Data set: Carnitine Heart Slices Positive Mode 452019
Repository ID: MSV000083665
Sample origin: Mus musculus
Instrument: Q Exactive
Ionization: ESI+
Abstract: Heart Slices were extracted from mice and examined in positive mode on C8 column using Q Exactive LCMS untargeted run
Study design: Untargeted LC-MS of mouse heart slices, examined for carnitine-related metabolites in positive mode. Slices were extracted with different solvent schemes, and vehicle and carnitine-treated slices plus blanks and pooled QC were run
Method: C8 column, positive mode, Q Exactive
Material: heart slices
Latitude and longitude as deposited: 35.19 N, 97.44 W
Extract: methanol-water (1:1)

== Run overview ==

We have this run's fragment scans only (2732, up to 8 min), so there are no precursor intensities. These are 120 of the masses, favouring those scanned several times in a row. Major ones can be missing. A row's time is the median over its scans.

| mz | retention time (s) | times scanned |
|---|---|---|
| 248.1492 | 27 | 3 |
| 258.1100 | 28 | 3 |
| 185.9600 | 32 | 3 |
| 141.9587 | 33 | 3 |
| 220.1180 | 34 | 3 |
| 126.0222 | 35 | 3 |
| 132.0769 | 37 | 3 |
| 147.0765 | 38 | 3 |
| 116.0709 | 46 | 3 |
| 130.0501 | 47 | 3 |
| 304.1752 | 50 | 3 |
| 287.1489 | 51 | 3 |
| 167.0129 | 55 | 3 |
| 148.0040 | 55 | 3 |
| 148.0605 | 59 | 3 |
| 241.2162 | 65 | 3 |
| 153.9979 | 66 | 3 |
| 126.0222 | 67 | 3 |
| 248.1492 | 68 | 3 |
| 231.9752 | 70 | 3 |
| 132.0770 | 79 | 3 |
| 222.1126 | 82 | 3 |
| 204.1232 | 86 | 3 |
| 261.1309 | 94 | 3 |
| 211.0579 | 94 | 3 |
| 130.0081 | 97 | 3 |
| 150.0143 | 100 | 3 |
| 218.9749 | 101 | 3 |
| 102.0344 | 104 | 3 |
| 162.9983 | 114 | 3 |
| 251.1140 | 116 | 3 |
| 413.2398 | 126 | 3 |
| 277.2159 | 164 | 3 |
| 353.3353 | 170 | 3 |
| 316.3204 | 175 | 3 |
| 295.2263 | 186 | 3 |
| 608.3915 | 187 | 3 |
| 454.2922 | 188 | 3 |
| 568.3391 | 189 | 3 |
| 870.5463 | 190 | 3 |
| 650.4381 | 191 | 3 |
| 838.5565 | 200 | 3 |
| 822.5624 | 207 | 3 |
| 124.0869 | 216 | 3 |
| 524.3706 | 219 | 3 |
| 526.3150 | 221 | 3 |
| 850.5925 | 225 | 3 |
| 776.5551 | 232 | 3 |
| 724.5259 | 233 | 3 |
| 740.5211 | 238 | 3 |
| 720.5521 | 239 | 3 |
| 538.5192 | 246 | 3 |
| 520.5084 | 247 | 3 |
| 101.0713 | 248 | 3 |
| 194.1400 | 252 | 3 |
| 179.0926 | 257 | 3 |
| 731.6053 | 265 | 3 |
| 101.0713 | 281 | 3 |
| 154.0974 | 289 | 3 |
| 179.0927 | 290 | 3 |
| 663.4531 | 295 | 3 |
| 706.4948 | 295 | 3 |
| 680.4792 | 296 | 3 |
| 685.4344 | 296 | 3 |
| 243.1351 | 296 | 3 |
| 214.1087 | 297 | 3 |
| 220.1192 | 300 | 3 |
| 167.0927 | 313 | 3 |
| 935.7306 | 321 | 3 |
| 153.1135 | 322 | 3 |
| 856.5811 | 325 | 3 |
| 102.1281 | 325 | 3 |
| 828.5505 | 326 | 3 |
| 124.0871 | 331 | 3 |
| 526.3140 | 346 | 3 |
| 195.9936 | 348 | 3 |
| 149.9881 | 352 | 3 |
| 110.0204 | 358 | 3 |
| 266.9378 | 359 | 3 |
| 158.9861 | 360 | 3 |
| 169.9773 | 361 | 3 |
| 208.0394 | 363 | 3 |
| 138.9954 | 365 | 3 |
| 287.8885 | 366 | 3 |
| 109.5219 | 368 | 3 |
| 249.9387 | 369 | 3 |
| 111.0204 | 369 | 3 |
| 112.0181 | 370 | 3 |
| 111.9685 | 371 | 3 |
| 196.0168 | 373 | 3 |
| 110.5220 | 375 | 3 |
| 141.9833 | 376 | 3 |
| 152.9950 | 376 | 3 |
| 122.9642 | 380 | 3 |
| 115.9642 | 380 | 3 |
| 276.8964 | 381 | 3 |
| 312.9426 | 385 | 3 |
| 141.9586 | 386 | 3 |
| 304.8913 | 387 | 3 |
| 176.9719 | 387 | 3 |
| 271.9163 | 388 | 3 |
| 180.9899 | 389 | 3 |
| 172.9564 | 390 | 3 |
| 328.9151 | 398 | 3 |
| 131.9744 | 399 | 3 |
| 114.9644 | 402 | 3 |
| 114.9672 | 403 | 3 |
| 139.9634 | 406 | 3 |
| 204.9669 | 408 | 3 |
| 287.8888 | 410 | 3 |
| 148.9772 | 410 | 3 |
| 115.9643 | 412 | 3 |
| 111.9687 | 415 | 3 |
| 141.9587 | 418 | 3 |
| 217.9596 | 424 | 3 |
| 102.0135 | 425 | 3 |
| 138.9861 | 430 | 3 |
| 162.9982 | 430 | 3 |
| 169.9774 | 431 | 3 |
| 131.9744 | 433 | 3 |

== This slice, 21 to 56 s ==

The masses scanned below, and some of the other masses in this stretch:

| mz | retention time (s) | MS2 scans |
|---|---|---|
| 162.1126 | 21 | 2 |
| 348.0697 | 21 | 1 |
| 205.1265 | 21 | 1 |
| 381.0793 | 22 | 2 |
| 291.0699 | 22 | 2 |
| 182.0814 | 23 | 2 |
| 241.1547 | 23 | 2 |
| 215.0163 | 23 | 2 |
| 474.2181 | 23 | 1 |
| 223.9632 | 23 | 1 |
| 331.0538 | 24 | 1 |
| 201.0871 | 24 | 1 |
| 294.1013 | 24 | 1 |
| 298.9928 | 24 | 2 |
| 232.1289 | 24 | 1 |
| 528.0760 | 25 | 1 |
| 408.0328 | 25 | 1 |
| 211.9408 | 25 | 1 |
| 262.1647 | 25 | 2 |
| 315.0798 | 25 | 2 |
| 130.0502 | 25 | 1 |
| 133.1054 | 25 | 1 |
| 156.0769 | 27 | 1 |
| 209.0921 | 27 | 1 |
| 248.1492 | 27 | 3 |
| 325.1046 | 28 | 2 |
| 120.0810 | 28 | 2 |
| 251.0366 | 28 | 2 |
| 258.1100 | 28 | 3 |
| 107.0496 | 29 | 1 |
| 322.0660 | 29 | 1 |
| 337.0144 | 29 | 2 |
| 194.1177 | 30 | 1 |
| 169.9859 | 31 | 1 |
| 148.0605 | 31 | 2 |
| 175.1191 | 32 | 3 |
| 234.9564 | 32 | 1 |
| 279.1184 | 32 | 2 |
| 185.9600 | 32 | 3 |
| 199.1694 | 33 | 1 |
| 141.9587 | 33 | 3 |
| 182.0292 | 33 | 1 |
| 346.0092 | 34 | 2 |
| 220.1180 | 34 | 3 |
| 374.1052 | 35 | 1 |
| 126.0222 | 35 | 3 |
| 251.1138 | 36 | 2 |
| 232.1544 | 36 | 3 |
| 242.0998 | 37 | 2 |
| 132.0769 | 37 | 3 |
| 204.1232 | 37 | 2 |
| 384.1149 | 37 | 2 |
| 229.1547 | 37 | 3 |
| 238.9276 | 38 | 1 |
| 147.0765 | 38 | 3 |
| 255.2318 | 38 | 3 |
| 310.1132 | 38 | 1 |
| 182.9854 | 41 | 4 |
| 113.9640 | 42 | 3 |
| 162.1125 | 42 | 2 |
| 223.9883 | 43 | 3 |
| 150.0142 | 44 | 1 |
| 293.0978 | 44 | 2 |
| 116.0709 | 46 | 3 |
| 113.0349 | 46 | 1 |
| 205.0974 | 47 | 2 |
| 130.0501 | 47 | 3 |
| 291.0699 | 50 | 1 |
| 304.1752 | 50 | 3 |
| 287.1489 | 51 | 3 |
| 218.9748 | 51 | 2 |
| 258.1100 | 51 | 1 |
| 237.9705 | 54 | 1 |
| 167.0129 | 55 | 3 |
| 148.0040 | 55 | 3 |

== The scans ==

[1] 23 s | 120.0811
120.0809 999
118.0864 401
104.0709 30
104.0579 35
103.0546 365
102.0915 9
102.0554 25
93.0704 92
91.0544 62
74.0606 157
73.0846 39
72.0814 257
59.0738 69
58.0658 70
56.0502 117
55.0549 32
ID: Ion formula C8H10N+; adduct and structure open.

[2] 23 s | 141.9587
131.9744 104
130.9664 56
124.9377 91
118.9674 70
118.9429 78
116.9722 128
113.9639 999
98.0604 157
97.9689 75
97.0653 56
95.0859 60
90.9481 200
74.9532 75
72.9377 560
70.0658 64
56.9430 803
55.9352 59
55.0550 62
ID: Likely inorganic or metal-containing ion. (p = 0.80)

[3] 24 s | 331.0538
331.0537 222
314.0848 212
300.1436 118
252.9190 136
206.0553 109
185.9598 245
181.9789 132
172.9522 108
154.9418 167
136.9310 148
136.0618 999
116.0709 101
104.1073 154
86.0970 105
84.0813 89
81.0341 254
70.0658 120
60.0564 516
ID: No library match. No confident formula. Low-mass fragments fit 116.0709 C5H10NO2+, 104.1073 C5H14NO+, 86.0970 C5H12N+, 84.0813 C5H10N+, 81.0341 C5H5O+, 70.0658 C4H8N+. Commonly read as 104.1073 (choline), though other structures fit.

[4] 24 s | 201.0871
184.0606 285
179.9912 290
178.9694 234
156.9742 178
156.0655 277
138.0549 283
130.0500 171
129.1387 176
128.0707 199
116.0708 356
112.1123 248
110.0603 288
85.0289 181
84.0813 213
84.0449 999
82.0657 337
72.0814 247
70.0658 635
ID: Best ion formula, uncertain: C8H13N2O4+. The call may need more than this one scan. (p = 0.77).
Annotated peaks:
- 70.0658 C4H8N+
- 72.0814 C4H10N+
- 82.0657 C5H8N+
- 84.0449 C4H6NO+
- 84.0813 C5H10N+
- 85.0289 C4H5O2+
- 110.0603 C6H8NO+ (C2H5NO3 lost)
- 116.0708 C5H10NO2+ (C3H3NO2 lost)
- 128.0707 C6H10NO2+ (C2H3NO2 lost)
- 130.0500 C5H8NO3+ (C3H5NO lost)
- 138.0549 C7H8NO2+ (CH5NO2 lost)
- 156.0655 C7H10NO3+ (CH3NO lost)
- 184.0606 C8H10NO4+ (NH3 lost)

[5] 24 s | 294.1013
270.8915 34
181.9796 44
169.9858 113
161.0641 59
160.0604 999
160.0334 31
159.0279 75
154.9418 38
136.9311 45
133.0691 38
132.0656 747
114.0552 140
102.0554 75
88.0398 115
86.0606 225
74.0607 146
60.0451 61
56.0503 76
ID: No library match. Ranked ion formulas (unconfirmed): C11H20NO6S+ 0.23. Low-mass fragments fit 132.0656 C5H10NO3+, 114.0552 C5H8NO2+, 102.0554 C4H8NO2+, 88.0398 C3H6NO2+, 86.0606 C4H8NO+, 74.0607 C3H8NO+, 60.0451 C2H6NO+, 56.0503 C3H6N+.

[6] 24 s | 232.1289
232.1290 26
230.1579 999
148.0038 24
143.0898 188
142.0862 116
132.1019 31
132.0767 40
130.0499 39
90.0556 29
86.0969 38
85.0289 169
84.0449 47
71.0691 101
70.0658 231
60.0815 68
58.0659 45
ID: Best ion formula, uncertain: C9H18N3O4+. The call may need more than this one scan. Some main peaks are unassigned, so the spectrum may be mixed.

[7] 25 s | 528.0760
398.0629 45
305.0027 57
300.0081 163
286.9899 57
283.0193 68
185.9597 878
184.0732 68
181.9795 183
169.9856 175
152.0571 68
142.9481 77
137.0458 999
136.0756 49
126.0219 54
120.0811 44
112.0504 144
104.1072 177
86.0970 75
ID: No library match. No confident formula. Low-mass fragments fit 112.0504 C4H6N3O+, 104.1072 C5H14NO+, 86.0970 C5H12N+. Commonly read as 104.1072 (choline), though other structures fit.

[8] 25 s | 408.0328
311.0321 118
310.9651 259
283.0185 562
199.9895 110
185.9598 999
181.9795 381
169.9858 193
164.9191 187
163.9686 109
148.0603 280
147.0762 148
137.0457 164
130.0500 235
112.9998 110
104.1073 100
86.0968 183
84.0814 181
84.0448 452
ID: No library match. No confident formula. Low-mass fragments fit 147.0762 C5H11N2O3+, 130.0500 C5H8NO3+, 104.1073 C5H14NO+, 86.0968 C5H12N+, 84.0814 C5H10N+, 84.0448 C4H6NO+. Commonly read as 86.0968 (leucine or isoleucine immonium), 84.0814 (lysine or pipecolate immonium), 84.0448 (glutamate or glutamine fragment), though other structures fit.

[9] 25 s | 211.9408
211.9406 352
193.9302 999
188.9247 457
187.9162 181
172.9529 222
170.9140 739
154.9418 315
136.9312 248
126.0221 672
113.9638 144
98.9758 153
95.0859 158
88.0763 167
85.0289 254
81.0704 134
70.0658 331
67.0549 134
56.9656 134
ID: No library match. No confident formula. Losses from the precursor: H2O to 193.9302, H3PO4 to 113.9638.

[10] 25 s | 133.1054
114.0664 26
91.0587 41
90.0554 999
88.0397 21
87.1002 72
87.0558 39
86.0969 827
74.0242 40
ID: Ion C6H14NO2+, likely [M+H]+ of C6H13NO2; structure open. (p = 0.90) Likely class: Carboxylic acids and derivatives. The selected precursor is its M+1 isotope peak.

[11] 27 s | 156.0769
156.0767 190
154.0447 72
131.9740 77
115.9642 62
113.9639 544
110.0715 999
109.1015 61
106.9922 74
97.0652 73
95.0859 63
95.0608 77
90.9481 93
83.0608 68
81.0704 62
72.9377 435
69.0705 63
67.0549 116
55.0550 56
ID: [M+H]+ of C6H9N3O2, probably histidine, NC(Cc1c[nH]cn1)C(=O)O. (p = 0.81). Likely class: Carboxylic acids and derivatives.
Annotated peaks:
- 55.0550 C4H7+
- 67.0549 C5H7+ (CH3N3O2 lost)
- 69.0705 C5H9+ (CHN3O2 lost)
- 83.0608 C4H7N2+ (*Cc1c[nH]cn1)
- 95.0608 C5H7N2+ (CH3NO2 lost)
- 110.0715 C5H8N3+ histidine immonium
- 156.0767 C6H10N3O2+ (precursor)
Possible structures for C6H9N3O2 [M+H]+ (probability):
- histidine, NC(Cc1c[nH]cn1)C(=O)O, p=81%
- none of these, p=19%

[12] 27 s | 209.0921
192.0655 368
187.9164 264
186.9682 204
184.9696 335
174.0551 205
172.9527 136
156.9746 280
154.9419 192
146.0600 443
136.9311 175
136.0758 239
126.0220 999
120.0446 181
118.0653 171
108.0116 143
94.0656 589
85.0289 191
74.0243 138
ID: [M+H]+ of C10H12N2O3, probably Kynurenine, Nc1ccccc1C(=O)CC(N)C(=O)O. (p = 0.84). Likely class: Organooxygen compounds.
Annotated peaks:
- 74.0243 C2H4NO2+
- 85.0289 C4H5O2+
- 94.0656 C6H8N+ (*c1ccccc1N)
- 118.0653 C8H8N+ (C2H5NO3 lost)
- 120.0446 C7H6NO+ (*C(=O)c1ccccc1N)
- 136.0758 C8H10NO+ (*CC(=O)c1ccccc1N)
- 146.0600 C9H8NO+ (CH5NO2 lost)
- 174.0551 C10H8NO2+ (H2O + NH3 lost)
- 192.0655 C10H10NO3+ (NH3 lost)
Possible structures for C10H12N2O3 [M+H]+ (probability):
- Kynurenine, Nc1ccccc1C(=O)CC(N)C(=O)O, p=84%
- none of these, p=16%

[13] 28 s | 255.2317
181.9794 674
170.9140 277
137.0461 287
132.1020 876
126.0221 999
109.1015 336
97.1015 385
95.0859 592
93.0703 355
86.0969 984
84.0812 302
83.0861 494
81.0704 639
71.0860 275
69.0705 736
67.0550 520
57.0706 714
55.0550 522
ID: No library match. No confident formula. Low-mass fragments fit 109.1015 C8H13+, 97.1015 C7H13+, 95.0859 C7H11+, 83.0861 C6H11+, 81.0704 C6H9+, 71.0860 C5H11+, 69.0705 C5H9+, 67.0550 C5H7+, 57.0706 C4H9+, 55.0550 C4H7+.

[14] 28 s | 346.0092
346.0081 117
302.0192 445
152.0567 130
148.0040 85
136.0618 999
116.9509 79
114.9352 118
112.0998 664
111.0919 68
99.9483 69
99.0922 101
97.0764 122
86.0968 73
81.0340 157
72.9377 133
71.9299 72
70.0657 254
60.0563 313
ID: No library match. No confident formula. Low-mass fragments fit 111.0919 C6H11N2+, 99.0922 C5H11N2+, 97.0764 C5H9N2+, 86.0968 C5H12N+, 81.0340 C5H5O+, 70.0657 C4H8N+. Commonly read as 70.0657 (proline immonium), though other structures fit.

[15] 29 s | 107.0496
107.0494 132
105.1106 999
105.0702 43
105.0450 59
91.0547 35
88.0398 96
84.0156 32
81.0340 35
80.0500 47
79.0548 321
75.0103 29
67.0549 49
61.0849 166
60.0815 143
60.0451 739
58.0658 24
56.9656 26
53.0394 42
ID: Best ion formula, uncertain: C7H7O+. May be an in-source fragment. Some main peaks are unassigned, so the spectrum may be mixed.

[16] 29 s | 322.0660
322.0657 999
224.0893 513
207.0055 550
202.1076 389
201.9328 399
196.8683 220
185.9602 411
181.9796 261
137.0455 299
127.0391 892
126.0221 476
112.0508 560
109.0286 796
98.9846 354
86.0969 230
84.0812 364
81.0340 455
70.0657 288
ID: Ion C9H18NNaO8P+, likely [M+Na]+ of C9H18NO8P; structure open. A better scan would help confirm this. (p = 0.80).
Annotated peaks:
- 70.0657 C4H8N+
- 81.0340 C5H5O+
- 84.0812 C5H10N+
- 86.0969 C5H12N+
- 109.0286 C6H5O2+
- 127.0391 C6H7O3+
- 137.0455 C4H9O5+
- 207.0055 C6H8O6P+
- 224.0893 C9H15NNaO4+ (H3PO4 lost)
- 322.0657 C9H18NNaO8P+ (precursor)
Possible structures for C9H18NO8P [M+Na]+ (probability):
- Phosphopantothenic acid, CC(C)(COP(=O)(O)O)C(O)C(=O)NCCC(=O)O, p=30%
- O=C(O)C1CCCN1CC(O)C(O)COP(=O)(O)O, p=4%
- CC(C)(CO)C(O)C(=O)NCCC(=O)OP(=O)(O)O, p=3%
- none of these, p=63%

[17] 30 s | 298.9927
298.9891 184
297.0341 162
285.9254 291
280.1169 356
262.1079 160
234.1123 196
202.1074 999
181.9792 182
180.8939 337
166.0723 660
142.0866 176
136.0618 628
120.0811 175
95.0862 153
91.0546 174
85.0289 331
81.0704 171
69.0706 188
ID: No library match. No confident formula. Low-mass fragments fit 95.0862 C7H11+, 91.0546 C7H7+, 85.0289 C4H5O2+, 81.0704 C6H9+, 69.0706 C5H9+. Commonly read as 91.0546 (benzyl or tropylium), though other structures fit.

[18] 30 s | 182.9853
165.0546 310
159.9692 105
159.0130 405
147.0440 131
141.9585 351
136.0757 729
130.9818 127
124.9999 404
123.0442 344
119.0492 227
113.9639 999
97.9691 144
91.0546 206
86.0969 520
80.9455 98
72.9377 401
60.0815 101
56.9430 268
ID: Probably not a sample metabolite as such: iron adduct ion, FeC5H7N2O2+. (p = 0.93)

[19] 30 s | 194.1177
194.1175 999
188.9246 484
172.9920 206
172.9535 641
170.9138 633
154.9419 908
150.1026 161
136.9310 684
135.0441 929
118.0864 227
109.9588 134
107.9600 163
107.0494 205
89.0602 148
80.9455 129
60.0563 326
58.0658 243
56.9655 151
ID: Ion C11H16NO2+, likely [M+H]+ of C11H15NO2; structure open. Some main peaks are unassigned, so the spectrum may be mixed.

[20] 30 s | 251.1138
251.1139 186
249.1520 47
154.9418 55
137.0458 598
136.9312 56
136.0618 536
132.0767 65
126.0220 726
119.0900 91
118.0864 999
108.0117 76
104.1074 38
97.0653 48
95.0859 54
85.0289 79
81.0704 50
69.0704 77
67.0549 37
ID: Best ion formula, uncertain: C11H15N4O3+. (p = 0.50).
Annotated peaks:
- 69.0704 C5H9+
- 81.0704 C6H9+
- 85.0289 C4H5O2+
- 95.0859 C7H11+
- 97.0653 C6H9O+
- 118.0864 C5H12NO2+
- 132.0767 C4H10N3O2+
- 137.0458 C5H5N4O+
- 251.1139 C11H15N4O3+ (precursor)
Possible structures for C11H14N4O3 [M+H]+ (probability):
- Aristeromycin M, CC1CC(n2cnc3c(=O)[nH]cnc32)C(O)C1O, p=10%
- O=c1[nH]cnc2c1ncn2C1CC(CO)C1CO, p=3%
- none of these, p=87%

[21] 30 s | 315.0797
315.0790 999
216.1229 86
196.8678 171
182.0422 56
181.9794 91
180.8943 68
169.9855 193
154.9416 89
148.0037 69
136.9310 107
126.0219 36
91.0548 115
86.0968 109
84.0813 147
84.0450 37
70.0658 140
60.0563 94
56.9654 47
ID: [M+Na]+ of C10H16N2O8; best candidate, uncertain: EDTA, O=C(O)CN(CCN(CC(=O)O)CC(=O)O)CC(=O)O. A better scan would help confirm this. (p = 0.66).
Annotated peaks:
- 70.0658 C4H8N+
- 84.0450 C4H6NO+
- 84.0813 C5H10N+
- 86.0968 C5H12N+
- 91.0548 C7H7+
- 182.0422 C6H9NNaO4+
- 315.0790 C10H16N2NaO8+ (precursor)
Possible structures for C10H16N2O8 [M+Na]+ (probability):
- EDTA, O=C(O)CN(CCN(CC(=O)O)CC(=O)O)CC(=O)O, p=66%
- none of these, p=34%

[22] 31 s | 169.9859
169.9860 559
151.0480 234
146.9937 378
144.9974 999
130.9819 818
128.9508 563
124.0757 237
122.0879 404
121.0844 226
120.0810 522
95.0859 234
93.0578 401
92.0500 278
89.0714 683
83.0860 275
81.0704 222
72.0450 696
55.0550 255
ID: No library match. No confident formula.

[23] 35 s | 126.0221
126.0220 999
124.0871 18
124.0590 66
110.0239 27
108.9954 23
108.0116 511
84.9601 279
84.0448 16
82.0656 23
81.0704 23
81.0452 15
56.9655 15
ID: [M+H]+ of C2H7NO3S: Taurine, NCCS(=O)(=O)O. (p = 0.93). Likely class: Organic sulfonic acids and derivatives.
Annotated peaks:
- 108.0116 C2H6NO2S+ (H2O lost)
- 108.9954 C2H5O3S+ (NH3 lost)
- 126.0220 C2H8NO3S+ (precursor)
Possible structures for C2H7NO3S [M+H]+ (probability):
- Taurine, NCCS(=O)(=O)O, p=93%
- none of these, p=7%

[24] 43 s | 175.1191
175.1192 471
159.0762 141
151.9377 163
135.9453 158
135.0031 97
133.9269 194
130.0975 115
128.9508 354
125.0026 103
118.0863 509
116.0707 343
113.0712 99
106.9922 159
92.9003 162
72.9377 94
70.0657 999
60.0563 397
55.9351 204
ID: Ion formula C6H15N4O2+; adduct and structure open. (p = 1.00). Likely class: Carboxylic acids and derivatives. May be an in-source fragment.
Annotated peaks:
- 70.0657 C4H8N+
- 113.0712 C5H9N2O+ (CH6N2O lost)
- 116.0707 C5H10NO2+ (CH5N3 lost)
- 118.0863 C5H12NO2+ (CH3N3 lost)
- 130.0975 C5H12N3O+ (CH3NO lost)
- 175.1192 C6H15N4O2+ (precursor)

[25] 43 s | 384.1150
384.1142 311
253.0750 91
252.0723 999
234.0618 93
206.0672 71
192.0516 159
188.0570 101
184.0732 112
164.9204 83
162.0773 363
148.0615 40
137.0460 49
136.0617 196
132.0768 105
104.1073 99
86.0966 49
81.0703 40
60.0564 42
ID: Level 3: C14H17N5O8 | [M+H]+ | S-N6-succinyladenosine or isomer | O=C(O)CC(Nc1ncnc2c1ncn2C1OC(CO)C(O)C1O)C(=O)O. Compound class: Nucleosides, nucleotides, and analogues / Purine nucleosides.
Annotated peaks:
- 188.0570 C8H6N5O+
- 384.1142 C14H18N5O8+ (precursor)

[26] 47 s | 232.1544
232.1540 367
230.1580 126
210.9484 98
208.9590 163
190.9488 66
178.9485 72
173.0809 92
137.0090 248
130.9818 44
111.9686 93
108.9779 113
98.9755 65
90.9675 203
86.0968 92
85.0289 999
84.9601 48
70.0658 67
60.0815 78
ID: Fragments are those of a acylcarnitine. Mass fits CAR 4:0, C11H21NO4, as [M+H]+.
Annotated peaks:
- 60.0815 C3H10N+
- 70.0658 C4H8N+
- 85.0289 C4H5O2+
- 86.0968 C5H12N+
- 173.0809 C8H13O4+ (C3H9N lost)
- 232.1540 C11H22NO4+ (precursor)

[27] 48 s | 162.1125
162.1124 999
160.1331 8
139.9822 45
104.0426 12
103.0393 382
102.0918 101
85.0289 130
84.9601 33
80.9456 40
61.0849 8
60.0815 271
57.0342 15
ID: [M+H]+ of Carnitine (C7H15NO3); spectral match. C[N+](C)(C)CC(O)CC(=O)[O-]. Compound class: Organic nitrogen compounds / Organonitrogen compounds.
Annotated peaks:
- 57.0342 C3H5O+
- 60.0815 C3H10N+ protonated trimethylamine
- 85.0289 C4H5O2+ acylcarnitine marker
- 102.0918 C5H12NO+ (C2H4O2 lost)
- 103.0393 C4H7O3+ (C3H9N lost)
- 162.1124 C7H16NO3+ (precursor)

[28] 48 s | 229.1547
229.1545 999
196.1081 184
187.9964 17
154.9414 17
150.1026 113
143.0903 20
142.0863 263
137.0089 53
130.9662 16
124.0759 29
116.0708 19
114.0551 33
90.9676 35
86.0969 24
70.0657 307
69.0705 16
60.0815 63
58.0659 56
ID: Ion formula C11H21N2O3+; adduct and structure open. (p = 0.99).
Annotated peaks:
- 58.0659 C3H8N+
- 60.0815 C3H10N+
- 69.0705 C5H9+
- 70.0657 C4H8N+
- 86.0969 C5H12N+
- 114.0551 C5H8NO2+
- 116.0708 C5H10NO2+
- 124.0759 C7H10NO+
- 142.0863 C7H12NO2+ (C4H9NO lost)
- 229.1545 C11H21N2O3+ (precursor)

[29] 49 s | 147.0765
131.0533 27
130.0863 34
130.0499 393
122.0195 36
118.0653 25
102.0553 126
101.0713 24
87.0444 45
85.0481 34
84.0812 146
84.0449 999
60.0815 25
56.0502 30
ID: [M+H]+ of Glutamine (C5H10N2O3); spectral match. N=C(O)CCC(N)C(=O)O A positional isomer or stereoisomer could give the same spectrum. Compound class: Organic acids and derivatives / Carboxylic acids and derivatives.
Annotated peaks:
- 56.0502 C3H6N+ (C2H5NO3 lost)
- 84.0449 C4H6NO+ (CH5NO2 lost)
- 101.0713 C4H9N2O+ (CH2O2 lost)
- 102.0553 C4H8NO2+ (CH3NO lost)
- 130.0499 C5H8NO3+ (NH3 lost)

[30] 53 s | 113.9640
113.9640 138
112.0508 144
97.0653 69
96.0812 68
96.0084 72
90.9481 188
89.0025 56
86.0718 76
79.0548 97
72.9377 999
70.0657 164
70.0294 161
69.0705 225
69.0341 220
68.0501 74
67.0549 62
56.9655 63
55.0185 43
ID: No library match. No confident formula.

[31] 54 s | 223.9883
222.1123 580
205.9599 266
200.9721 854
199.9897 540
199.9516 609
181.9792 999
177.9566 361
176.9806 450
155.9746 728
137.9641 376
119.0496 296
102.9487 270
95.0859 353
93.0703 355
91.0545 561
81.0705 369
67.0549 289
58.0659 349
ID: Likely inorganic or metal-containing ion. A better scan would help confirm this. (p = 0.78)

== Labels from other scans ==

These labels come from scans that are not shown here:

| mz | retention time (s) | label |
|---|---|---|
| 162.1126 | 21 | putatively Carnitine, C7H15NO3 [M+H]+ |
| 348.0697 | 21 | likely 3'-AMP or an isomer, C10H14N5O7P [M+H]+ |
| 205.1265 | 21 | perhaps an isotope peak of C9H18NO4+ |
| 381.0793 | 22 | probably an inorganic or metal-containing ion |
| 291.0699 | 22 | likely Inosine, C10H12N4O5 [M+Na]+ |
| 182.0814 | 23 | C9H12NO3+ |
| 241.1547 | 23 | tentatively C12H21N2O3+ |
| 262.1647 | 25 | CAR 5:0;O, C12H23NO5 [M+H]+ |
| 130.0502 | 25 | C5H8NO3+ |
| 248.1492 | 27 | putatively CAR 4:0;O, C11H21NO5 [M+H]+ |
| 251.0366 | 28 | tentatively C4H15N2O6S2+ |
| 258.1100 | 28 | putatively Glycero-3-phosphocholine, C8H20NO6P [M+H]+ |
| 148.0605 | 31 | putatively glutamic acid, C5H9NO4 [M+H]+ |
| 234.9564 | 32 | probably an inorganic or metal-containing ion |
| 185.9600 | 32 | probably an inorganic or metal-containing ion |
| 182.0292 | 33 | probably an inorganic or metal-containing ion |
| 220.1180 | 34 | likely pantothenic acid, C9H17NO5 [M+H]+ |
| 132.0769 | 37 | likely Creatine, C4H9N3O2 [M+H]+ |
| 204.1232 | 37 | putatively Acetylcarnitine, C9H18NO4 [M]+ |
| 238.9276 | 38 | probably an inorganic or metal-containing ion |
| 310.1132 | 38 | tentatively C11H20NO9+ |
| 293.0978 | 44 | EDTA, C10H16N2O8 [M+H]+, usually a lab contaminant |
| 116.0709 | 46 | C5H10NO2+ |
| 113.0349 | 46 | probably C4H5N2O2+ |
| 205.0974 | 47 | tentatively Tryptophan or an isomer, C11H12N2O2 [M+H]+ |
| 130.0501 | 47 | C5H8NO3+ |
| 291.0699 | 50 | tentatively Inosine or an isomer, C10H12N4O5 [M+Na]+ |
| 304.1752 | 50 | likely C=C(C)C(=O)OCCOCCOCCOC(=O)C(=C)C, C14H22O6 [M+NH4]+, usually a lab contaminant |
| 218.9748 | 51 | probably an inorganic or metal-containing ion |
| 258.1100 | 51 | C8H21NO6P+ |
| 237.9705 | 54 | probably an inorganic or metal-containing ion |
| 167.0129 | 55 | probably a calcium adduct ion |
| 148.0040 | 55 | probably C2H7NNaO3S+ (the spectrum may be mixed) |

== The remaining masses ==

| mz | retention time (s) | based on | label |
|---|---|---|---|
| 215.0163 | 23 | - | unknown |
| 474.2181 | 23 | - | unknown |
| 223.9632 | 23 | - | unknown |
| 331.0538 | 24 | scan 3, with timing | probably [M+K]+ of the molecule that gives 315.0798 (tentatively EDTA), usually a lab contaminant |
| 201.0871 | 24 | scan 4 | tentatively C8H13N2O4+ |
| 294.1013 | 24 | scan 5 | unknown |
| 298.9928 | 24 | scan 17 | unknown |
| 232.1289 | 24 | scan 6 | tentatively C9H18N3O4+ (the spectrum may be mixed) |
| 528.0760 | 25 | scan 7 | unknown |
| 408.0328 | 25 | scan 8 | unknown |
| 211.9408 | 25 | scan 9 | unknown |
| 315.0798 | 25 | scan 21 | tentatively EDTA, C10H16N2O8 [M+Na]+, usually a lab contaminant |
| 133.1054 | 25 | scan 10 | perhaps an isotope peak of C6H14NO2+ |
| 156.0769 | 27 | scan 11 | likely histidine, C6H9N3O2 [M+H]+ |
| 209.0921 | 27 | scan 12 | likely Kynurenine, C10H12N2O3 [M+H]+ |
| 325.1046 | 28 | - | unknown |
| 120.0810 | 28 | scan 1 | probably C8H10N+ |
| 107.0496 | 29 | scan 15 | tentatively C7H7O+ (the spectrum may be mixed) |
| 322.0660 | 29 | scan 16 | probably C9H18NO8P [M+Na]+ |
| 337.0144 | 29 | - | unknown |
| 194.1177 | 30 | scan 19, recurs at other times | probably C11H15NO2 [M+H]+ (the spectrum may be mixed) (perhaps background, or a peak's tail) |
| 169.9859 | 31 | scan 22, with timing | probably [M+2Na-H]+ of the molecule that gives 126.0222 (Taurine) |
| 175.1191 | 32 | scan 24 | C6H15N4O2+ |
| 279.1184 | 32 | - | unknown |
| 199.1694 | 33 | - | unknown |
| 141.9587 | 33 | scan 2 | probably an inorganic or metal-containing ion |
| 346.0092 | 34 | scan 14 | unknown |
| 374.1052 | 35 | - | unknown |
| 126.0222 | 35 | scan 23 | Taurine, C2H7NO3S [M+H]+ |
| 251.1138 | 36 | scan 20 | tentatively C11H15N4O3+ |
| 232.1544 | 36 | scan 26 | CAR 4:0, C11H21NO4 [M+H]+ |
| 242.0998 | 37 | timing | probably [M+Na]+ of the molecule that gives 220.1180 (likely pantothenic acid) |
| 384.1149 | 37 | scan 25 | tentatively S-N6-succinyladenosine or an isomer, C14H17N5O8 [M+H]+ |
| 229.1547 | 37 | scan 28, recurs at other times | C11H21N2O3+ (perhaps background, or a peak's tail) |
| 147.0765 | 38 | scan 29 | putatively Glutamine, C5H10N2O3 [M+H]+ |
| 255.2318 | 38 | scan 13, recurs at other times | unknown (perhaps background, or a peak's tail) |
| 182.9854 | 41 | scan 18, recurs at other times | probably an iron adduct ion (perhaps background, or a peak's tail) |
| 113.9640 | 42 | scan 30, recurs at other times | unknown (perhaps background, or a peak's tail) |
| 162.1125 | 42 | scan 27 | putatively Carnitine, C7H15NO3 [M+H]+ |
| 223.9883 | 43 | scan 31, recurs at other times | probably an inorganic or metal-containing ion (perhaps background, or a peak's tail) |
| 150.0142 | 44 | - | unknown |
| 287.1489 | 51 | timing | probably [M+H]+ of the molecule that gives 304.1752 (likely C=C(C)C(=O)OCCOCCOCCOC(=O)C(=C)C), usually a lab contaminant |

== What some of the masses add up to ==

- At 25 s, 2 masses probably come from one molecule, tentatively EDTA (C10H16N2O8), usually a lab contaminant: 315.0798 [M+Na]+ and 331.0538 [M+K]+.
- At 34 s, 2 masses probably come from one molecule, likely pantothenic acid (C9H17NO5): 220.1180 [M+H]+ and 242.0998 [M+Na]+.
- At 35 s, 2 masses probably come from one molecule, Taurine (C2H7NO3S): 126.0222 [M+H]+ and 169.9859 [M+2Na-H]+.
- At 50 s, 2 masses probably come from one molecule, likely C=C(C)C(=O)OCCOCCOCCOC(=O)C(=C)C (C14H22O6), usually a lab contaminant: 304.1752 [M+NH4]+ and 287.1489 [M+H]+.